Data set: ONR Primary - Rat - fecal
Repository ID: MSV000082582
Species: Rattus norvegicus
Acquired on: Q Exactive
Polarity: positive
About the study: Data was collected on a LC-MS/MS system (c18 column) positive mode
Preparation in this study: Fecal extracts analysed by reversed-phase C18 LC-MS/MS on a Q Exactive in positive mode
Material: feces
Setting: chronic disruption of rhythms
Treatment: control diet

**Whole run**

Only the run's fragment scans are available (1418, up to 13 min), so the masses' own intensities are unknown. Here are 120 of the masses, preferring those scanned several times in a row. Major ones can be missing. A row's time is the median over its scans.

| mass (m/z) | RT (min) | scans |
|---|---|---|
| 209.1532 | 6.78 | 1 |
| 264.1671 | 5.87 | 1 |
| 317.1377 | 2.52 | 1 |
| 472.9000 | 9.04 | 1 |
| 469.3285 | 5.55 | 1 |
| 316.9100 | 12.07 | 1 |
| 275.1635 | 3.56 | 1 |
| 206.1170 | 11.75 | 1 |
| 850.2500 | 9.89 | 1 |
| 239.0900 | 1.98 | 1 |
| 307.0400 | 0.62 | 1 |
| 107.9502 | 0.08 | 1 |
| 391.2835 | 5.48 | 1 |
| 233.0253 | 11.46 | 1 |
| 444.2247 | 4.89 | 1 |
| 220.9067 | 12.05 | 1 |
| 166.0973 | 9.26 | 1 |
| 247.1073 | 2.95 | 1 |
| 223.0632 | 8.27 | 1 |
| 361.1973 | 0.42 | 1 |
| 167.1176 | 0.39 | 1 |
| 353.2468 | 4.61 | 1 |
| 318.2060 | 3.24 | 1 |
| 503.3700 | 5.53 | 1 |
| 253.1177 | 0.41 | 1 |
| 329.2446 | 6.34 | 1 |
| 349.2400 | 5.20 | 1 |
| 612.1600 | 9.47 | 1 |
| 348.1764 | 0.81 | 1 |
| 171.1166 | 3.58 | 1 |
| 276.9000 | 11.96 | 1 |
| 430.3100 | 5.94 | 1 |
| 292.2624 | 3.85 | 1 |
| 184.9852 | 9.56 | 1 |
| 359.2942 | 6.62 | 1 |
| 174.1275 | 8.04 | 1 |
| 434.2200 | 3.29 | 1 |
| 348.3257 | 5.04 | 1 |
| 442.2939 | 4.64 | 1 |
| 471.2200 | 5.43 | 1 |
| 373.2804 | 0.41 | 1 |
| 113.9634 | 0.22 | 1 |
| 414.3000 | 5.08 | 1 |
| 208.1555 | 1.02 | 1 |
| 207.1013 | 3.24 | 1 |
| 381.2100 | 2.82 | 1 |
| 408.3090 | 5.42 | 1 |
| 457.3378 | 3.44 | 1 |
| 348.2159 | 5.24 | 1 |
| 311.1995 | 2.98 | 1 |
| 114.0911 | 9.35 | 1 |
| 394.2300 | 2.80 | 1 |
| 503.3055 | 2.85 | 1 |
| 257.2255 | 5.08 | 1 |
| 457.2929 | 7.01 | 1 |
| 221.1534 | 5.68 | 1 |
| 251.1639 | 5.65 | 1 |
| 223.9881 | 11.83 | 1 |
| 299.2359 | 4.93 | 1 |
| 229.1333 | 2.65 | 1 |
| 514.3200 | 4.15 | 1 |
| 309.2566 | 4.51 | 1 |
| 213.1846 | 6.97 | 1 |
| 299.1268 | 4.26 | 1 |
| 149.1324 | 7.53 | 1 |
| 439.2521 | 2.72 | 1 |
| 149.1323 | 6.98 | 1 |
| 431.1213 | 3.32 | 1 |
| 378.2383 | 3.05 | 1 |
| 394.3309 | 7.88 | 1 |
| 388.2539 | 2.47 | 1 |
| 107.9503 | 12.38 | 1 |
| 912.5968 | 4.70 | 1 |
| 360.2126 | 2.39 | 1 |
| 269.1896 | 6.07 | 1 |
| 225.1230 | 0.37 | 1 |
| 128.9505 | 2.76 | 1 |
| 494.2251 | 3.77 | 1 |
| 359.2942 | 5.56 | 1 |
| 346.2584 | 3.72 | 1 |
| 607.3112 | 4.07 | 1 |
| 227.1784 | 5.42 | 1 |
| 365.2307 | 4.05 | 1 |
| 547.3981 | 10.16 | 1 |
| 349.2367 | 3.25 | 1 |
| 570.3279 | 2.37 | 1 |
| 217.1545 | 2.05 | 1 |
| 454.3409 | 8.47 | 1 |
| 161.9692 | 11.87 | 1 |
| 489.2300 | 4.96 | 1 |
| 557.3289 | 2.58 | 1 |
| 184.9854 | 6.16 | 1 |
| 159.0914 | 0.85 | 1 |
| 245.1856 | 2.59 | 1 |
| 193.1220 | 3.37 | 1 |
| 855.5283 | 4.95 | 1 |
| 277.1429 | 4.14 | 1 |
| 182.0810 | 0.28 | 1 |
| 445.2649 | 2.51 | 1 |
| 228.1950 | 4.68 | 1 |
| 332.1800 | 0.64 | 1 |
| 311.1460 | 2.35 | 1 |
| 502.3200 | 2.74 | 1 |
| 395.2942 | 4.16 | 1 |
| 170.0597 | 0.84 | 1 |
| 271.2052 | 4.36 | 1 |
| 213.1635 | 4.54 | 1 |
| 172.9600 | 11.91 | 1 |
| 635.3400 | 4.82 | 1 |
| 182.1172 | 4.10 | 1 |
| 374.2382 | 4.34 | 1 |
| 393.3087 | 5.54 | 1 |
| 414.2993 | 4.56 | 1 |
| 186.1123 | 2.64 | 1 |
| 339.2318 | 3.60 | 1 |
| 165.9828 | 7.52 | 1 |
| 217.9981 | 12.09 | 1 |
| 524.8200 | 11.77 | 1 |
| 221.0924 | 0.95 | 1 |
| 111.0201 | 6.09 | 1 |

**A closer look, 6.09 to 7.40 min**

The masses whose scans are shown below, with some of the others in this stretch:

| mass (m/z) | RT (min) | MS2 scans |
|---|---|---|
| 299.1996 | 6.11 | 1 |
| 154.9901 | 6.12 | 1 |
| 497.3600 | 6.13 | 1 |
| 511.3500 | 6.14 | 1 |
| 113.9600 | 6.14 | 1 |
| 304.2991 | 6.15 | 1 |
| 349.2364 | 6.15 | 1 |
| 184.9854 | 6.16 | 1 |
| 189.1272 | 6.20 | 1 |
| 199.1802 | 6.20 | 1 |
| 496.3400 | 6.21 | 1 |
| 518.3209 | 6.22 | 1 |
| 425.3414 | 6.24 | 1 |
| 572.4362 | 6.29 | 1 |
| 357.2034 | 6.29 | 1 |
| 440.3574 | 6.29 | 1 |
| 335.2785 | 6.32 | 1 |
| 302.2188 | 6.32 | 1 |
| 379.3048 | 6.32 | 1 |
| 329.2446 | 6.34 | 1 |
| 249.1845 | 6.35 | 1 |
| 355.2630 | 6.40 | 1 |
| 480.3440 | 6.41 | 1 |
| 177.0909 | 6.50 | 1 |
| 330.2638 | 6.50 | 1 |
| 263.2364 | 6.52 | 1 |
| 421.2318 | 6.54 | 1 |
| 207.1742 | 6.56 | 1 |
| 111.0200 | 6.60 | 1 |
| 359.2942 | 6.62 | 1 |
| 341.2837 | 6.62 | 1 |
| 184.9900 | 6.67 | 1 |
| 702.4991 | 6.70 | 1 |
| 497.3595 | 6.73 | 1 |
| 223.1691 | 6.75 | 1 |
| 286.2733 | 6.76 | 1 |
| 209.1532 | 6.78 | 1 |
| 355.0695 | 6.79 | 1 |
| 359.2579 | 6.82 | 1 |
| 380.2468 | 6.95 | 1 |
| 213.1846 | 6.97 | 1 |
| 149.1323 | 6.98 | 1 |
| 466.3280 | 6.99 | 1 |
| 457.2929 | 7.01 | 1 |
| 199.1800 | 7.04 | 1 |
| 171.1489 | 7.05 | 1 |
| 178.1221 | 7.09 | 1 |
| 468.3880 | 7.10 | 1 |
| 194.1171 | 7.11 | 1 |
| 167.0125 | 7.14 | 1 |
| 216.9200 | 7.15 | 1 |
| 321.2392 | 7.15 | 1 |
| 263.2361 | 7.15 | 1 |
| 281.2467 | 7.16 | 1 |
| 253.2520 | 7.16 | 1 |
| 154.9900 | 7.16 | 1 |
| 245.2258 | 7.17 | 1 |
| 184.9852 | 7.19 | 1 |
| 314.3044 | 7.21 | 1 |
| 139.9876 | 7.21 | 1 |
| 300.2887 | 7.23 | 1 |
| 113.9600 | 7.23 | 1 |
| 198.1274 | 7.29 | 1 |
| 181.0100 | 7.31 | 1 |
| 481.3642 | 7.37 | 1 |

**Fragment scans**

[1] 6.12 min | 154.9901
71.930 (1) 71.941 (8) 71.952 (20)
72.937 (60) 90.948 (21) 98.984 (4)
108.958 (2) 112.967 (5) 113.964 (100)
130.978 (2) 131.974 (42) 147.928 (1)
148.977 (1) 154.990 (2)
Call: Reads as inorganic or metal-containing ion.

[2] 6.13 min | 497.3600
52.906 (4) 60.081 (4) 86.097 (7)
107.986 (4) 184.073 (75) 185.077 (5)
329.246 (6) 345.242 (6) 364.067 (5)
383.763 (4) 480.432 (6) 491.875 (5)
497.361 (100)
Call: Low-mass fragments fit 86.097 C5H12N+, 60.081 C3H10N+. Formula: undetermined. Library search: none.

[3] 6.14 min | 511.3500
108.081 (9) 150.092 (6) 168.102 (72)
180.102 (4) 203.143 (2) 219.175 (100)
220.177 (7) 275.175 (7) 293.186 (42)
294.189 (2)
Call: Low-mass fragments fit 150.092 C9H12NO+, 108.081 C7H10N+. Formula candidates: C31H47N2O4+ 0.14. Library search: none.

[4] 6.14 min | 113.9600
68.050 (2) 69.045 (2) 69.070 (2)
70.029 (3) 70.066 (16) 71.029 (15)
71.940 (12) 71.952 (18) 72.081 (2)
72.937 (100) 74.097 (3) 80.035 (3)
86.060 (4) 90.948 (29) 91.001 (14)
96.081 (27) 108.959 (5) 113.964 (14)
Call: Formula: undetermined. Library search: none.

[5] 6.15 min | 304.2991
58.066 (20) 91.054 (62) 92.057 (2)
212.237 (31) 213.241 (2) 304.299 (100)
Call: [M]+ of C21H38N; probably Benzododecinium, CCCCCCCCCCCC[N+](C)(C)Cc1ccccc1 or a near isomer. Likely class: Benzene and substituted derivatives.
Peak assignments: 58.066: C3H8N+ | 91.054: C7H7+ | 212.237: C14H30N+ | 304.299: C21H38N+ (precursor)

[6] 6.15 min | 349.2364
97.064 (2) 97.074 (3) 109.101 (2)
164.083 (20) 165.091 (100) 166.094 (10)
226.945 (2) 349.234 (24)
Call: Tentatively 7'-Carboxy-alpha-chromanol, Cc1c(C)c2c(c(C)c1O)CCC(C)(CCCC(C)CCC(=O)O)O2 (C21H32O4, [M+H]+).
Peak assignments: 164.083: C10H12O2+• | 165.091: C10H13O2+ | 349.234: C21H33O4+ (precursor)
Candidates for C21H32O4 [M+H]+, with the chance of each: 7'-Carboxy-alpha-chromanol, Cc1c(C)c2c(c(C)c1O)CCC(C)(CCCC(C)CCC(=O)O)O2 69% | not listed 31%

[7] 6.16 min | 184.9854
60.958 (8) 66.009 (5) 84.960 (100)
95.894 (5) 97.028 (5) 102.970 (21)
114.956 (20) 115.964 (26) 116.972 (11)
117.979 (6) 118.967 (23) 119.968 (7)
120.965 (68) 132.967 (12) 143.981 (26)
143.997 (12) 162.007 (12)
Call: Reads as inorganic or metal-containing ion.

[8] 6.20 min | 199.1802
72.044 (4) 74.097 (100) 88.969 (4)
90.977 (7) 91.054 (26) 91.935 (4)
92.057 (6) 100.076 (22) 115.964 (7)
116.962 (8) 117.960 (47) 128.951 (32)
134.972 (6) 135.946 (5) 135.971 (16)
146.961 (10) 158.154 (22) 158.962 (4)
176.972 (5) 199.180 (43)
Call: Best ion formula, uncertain: C11H23N2O+.
Peak assignments: 72.044: C3H6NO+ | 74.097: C4H12N+ | 91.054: C7H7+ | 100.076: C5H10NO+ | 158.154: C9H20NO+ | 199.180: C11H23N2O+ (precursor)
Candidates for C11H22N2O [M+H]+, with the chance of each: 3-cyclohexyl-1,1-diethylurea, CCN(CC)C(=O)NC1CCCCC1 41% | not listed 59%

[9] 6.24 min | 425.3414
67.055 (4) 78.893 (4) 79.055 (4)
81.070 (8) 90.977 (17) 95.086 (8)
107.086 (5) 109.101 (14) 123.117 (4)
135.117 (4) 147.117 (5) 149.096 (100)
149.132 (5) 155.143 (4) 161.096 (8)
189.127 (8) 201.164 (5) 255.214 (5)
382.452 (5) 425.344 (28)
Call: Likely formula C29H44O2 ([M+H]+, ion C29H45O2+).
Peak assignments: 79.055: C6H7+ | 81.070: C6H9+ | 95.086: C7H11+ | 107.086: C8H11+ | 109.101: C8H13+ | 123.117: C9H15+ | 147.117: C11H15+ | 149.096: C10H13O+ | 149.132: C11H17+ | 161.096: C11H13O+ | 189.127: C13H17O+ | 201.164: C15H21+ | 425.344: C29H45O2+ (precursor)
Candidates for C29H44O2 [M+H]+, with the chance of each: alpha-Tocotrienol, CC(C)=CCCC(C)=CCCC(C)=CCCC1(C)CCc2c(C)c(O)c(C)c(C)c2O1 50% | CC(=CCCC(C)=CCCC(C)=CCCC1(C)CCc2c(C)cc(C)c(C)c2O1)CO (in silico) 4% | not listed 46%

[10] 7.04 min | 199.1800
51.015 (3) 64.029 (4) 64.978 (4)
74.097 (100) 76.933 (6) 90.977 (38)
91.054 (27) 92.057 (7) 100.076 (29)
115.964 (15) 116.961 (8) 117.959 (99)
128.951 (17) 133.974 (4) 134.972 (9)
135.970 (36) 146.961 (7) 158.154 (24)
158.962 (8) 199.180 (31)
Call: Best ion formula, uncertain: C11H23N2O+. This scan alone may not settle the call.

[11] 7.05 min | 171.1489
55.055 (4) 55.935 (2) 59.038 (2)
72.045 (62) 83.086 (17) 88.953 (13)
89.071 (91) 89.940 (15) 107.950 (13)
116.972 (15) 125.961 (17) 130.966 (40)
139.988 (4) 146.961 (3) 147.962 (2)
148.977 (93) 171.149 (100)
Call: Best ion formula, uncertain: C9H19N2O+.

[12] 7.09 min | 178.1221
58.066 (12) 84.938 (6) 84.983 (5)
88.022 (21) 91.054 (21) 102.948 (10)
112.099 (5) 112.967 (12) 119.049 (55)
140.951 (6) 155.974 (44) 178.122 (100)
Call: Ion formula C11H16NO+; adduct and structure open.

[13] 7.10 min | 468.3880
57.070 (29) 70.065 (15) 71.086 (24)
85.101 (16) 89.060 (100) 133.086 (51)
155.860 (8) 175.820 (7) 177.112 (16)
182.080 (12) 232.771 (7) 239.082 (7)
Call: [M+NH4]+ of C24H50O7; a weak lead is Hexaethylene glycol monododecyl ether, CCCCCCCCCCCCOCCOCCOCCOCCOCCOCCO or something close to it.
Peak assignments: 57.070: C4H9+ | 71.086: C5H11+ | 85.101: C6H13+

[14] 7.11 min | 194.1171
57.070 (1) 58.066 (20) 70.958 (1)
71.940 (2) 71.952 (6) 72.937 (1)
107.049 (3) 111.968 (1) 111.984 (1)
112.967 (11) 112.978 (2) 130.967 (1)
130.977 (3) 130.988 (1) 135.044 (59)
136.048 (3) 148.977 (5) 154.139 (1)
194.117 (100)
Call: Likely formula C11H16NO2 ([M]+, ion C11H16NO2+).
Peak assignments: 58.066: C3H8N+ | 107.049: C7H7O+ | 135.044: C8H7O2+ | 194.117: C11H16NO2+ (precursor)
Candidates for C11H16NO2 [M]+, with the chance of each: (4-carboxyphenyl)methyl-trimethylazanium, C[N+](C)(C)Cc1ccc(C(=O)O)cc1 53% | not listed 47%

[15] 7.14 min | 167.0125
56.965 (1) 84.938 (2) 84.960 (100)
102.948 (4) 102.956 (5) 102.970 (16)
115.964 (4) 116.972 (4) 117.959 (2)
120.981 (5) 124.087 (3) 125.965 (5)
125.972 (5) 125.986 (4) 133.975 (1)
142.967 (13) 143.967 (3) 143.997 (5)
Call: Reads as inorganic or metal-containing ion.

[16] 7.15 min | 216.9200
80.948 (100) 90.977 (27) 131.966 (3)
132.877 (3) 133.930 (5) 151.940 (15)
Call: Reads as inorganic or metal-containing ion.

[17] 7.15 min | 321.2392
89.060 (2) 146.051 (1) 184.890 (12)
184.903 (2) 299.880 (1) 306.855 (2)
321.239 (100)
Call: Ion formula C18H34NaO3+; adduct and structure open. This ion alone may not settle the call.

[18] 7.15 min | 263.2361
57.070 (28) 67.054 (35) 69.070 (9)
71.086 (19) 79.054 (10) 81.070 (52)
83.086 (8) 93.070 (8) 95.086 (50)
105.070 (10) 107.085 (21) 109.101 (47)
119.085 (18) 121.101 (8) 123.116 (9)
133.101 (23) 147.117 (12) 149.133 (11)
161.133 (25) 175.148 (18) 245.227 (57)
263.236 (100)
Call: Ion formula C18H31O+; adduct and structure open. Likely class: Fatty Acyls.
Peak assignments: 57.070: C4H9+ | 67.054: C5H7+ | 69.070: C5H9+ | 71.086: C5H11+ | 79.054: C6H7+ | 81.070: C6H9+ | 83.086: C6H11+ | 93.070: C7H9+ | 95.086: C7H11+ | 105.070: C8H9+ | 107.085: C8H11+ | 109.101: C8H13+ | 119.085: C9H11+ | 121.101: C9H13+ | 123.116: C9H15+ | 133.101: C10H13+ | 147.117: C11H15+ | 149.133: C11H17+ | 161.133: C12H17+ | 175.148: C13H19+ | 245.227: C18H29+ | 263.236: C18H31O+ (precursor)

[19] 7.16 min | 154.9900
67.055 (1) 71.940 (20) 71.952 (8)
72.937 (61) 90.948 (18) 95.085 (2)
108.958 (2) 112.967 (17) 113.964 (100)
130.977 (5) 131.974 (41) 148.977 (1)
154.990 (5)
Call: Reads as inorganic or metal-containing ion.

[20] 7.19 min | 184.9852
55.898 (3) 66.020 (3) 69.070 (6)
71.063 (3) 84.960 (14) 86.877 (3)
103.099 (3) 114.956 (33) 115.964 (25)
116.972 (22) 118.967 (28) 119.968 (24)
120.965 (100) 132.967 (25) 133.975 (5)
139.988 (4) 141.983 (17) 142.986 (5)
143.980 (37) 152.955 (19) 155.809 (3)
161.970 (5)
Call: Reads as inorganic or metal-containing ion.

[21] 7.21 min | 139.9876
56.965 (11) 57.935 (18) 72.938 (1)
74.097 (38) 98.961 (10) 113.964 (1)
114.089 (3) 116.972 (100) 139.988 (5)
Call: Reads as inorganic or metal-containing ion. This scan alone may not settle the call.

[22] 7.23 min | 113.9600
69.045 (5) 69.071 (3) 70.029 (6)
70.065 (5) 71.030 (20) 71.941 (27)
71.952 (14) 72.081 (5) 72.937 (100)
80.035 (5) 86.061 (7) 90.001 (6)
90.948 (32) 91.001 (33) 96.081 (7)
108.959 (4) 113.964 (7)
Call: Reads as inorganic or metal-containing ion. This scan alone may not settle the call.

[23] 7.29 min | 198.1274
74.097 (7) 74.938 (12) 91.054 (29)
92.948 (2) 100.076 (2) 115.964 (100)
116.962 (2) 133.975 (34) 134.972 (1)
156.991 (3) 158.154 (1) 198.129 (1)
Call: Ion formula C14H16N+; adduct and structure open. Much of the strong signal is not assigned to this ion.

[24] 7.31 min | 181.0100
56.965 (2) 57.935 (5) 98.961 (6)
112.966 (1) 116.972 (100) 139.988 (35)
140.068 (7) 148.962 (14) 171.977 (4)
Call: Reads as inorganic or metal-containing ion.

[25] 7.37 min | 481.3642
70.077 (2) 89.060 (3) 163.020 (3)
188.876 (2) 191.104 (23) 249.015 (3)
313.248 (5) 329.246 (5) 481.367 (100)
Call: Best ion formula, uncertain: C30H50NaO3+.
Peak assignments: 191.104: C10H16NaO2+ | 481.367: C30H50NaO3+ (precursor)

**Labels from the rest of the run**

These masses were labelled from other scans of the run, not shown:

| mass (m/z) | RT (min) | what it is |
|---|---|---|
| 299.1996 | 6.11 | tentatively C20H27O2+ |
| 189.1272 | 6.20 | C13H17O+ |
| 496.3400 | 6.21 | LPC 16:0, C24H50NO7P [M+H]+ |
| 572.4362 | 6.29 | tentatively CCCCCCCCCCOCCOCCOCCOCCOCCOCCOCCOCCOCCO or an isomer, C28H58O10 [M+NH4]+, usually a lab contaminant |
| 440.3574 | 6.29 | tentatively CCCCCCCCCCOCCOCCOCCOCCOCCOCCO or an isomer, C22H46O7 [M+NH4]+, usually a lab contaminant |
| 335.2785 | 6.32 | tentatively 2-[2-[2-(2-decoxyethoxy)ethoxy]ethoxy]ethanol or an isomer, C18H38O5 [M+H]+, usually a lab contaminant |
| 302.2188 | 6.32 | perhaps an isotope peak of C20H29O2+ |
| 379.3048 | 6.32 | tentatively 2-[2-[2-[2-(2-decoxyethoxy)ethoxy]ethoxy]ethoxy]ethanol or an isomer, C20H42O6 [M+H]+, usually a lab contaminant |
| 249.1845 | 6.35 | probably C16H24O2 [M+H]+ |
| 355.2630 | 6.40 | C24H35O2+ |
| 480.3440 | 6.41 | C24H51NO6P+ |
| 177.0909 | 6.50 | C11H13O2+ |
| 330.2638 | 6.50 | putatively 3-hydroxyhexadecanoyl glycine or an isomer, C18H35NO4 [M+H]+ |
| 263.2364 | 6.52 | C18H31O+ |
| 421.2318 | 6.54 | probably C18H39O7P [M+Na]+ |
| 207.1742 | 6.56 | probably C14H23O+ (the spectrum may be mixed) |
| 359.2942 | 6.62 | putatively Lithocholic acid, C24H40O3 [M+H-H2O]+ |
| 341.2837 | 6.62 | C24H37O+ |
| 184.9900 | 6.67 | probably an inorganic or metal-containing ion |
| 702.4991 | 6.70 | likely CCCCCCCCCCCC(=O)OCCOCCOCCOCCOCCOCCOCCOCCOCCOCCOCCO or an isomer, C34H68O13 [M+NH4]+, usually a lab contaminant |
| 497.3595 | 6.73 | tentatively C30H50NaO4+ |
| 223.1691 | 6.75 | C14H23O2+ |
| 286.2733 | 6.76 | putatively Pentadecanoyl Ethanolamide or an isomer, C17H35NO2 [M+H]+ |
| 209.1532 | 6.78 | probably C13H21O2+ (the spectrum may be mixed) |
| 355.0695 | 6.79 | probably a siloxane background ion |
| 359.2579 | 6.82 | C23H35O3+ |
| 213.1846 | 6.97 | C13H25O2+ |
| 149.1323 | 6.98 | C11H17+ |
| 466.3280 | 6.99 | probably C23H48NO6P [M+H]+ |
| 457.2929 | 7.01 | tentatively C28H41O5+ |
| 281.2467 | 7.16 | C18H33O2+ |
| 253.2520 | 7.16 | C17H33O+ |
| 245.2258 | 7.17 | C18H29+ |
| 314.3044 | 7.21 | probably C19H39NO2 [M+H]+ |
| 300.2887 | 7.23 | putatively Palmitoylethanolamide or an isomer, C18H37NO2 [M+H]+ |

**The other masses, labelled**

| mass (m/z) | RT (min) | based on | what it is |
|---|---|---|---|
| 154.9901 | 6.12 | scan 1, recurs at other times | probably an inorganic or metal-containing ion (perhaps background, or a peak's tail) |
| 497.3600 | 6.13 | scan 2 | unknown |
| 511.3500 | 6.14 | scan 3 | unknown |
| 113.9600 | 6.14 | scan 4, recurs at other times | unknown (perhaps background, or a peak's tail) |
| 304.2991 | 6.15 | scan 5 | likely Benzododecinium or an isomer, C21H38N [M]+, usually a lab contaminant |
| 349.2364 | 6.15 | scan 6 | tentatively 7'-Carboxy-alpha-chromanol, C21H32O4 [M+H]+ |
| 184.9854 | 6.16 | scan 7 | probably an inorganic or metal-containing ion |
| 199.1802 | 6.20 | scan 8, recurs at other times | tentatively C11H23N2O+ (perhaps background, or a peak's tail) |
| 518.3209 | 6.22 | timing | probably [M+Na]+ of the molecule that gives 496.3400 (LPC 16:0) |
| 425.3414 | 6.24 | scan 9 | probably C29H44O2 [M+H]+ |
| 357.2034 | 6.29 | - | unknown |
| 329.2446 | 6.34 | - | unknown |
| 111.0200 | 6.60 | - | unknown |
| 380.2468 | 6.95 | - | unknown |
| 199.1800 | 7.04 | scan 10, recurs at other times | tentatively C11H23N2O+ (perhaps background, or a peak's tail) |
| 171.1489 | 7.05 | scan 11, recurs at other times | tentatively C9H19N2O+ (perhaps background, or a peak's tail) |
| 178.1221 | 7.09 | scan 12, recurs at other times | probably C11H16NO+ (perhaps background, or a peak's tail) |
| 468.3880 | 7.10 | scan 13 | tentatively Hexaethylene glycol monododecyl ether or an isomer, C24H50O7 [M+NH4]+, usually a lab contaminant |
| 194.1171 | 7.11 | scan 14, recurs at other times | probably C11H16NO2 [M]+ (perhaps background, or a peak's tail) |
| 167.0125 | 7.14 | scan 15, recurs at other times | probably an inorganic or metal-containing ion (perhaps background, or a peak's tail) |
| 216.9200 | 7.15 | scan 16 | probably an inorganic or metal-containing ion |
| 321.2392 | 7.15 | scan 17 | probably C18H34NaO3+ |
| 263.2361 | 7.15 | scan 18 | C18H31O+ |
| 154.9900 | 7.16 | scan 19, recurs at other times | probably an inorganic or metal-containing ion (perhaps background, or a peak's tail) |
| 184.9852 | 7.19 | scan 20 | probably an inorganic or metal-containing ion |
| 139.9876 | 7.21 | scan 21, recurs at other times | probably an inorganic or metal-containing ion (perhaps background, or a peak's tail) |
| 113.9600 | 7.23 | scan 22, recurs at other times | probably an inorganic or metal-containing ion (perhaps background, or a peak's tail) |
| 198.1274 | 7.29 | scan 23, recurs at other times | probably C14H16N+ (the spectrum may be mixed) (perhaps background, or a peak's tail) |
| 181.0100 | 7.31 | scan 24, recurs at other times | probably an inorganic or metal-containing ion (perhaps background, or a peak's tail) |
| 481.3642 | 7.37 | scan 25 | tentatively C30H50NaO3+ |

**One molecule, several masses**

- At 6.21 min, 2 masses probably come from one molecule, LPC 16:0 (C24H50NO7P): 496.3400 [M+H]+ and 518.3209 [M+Na]+.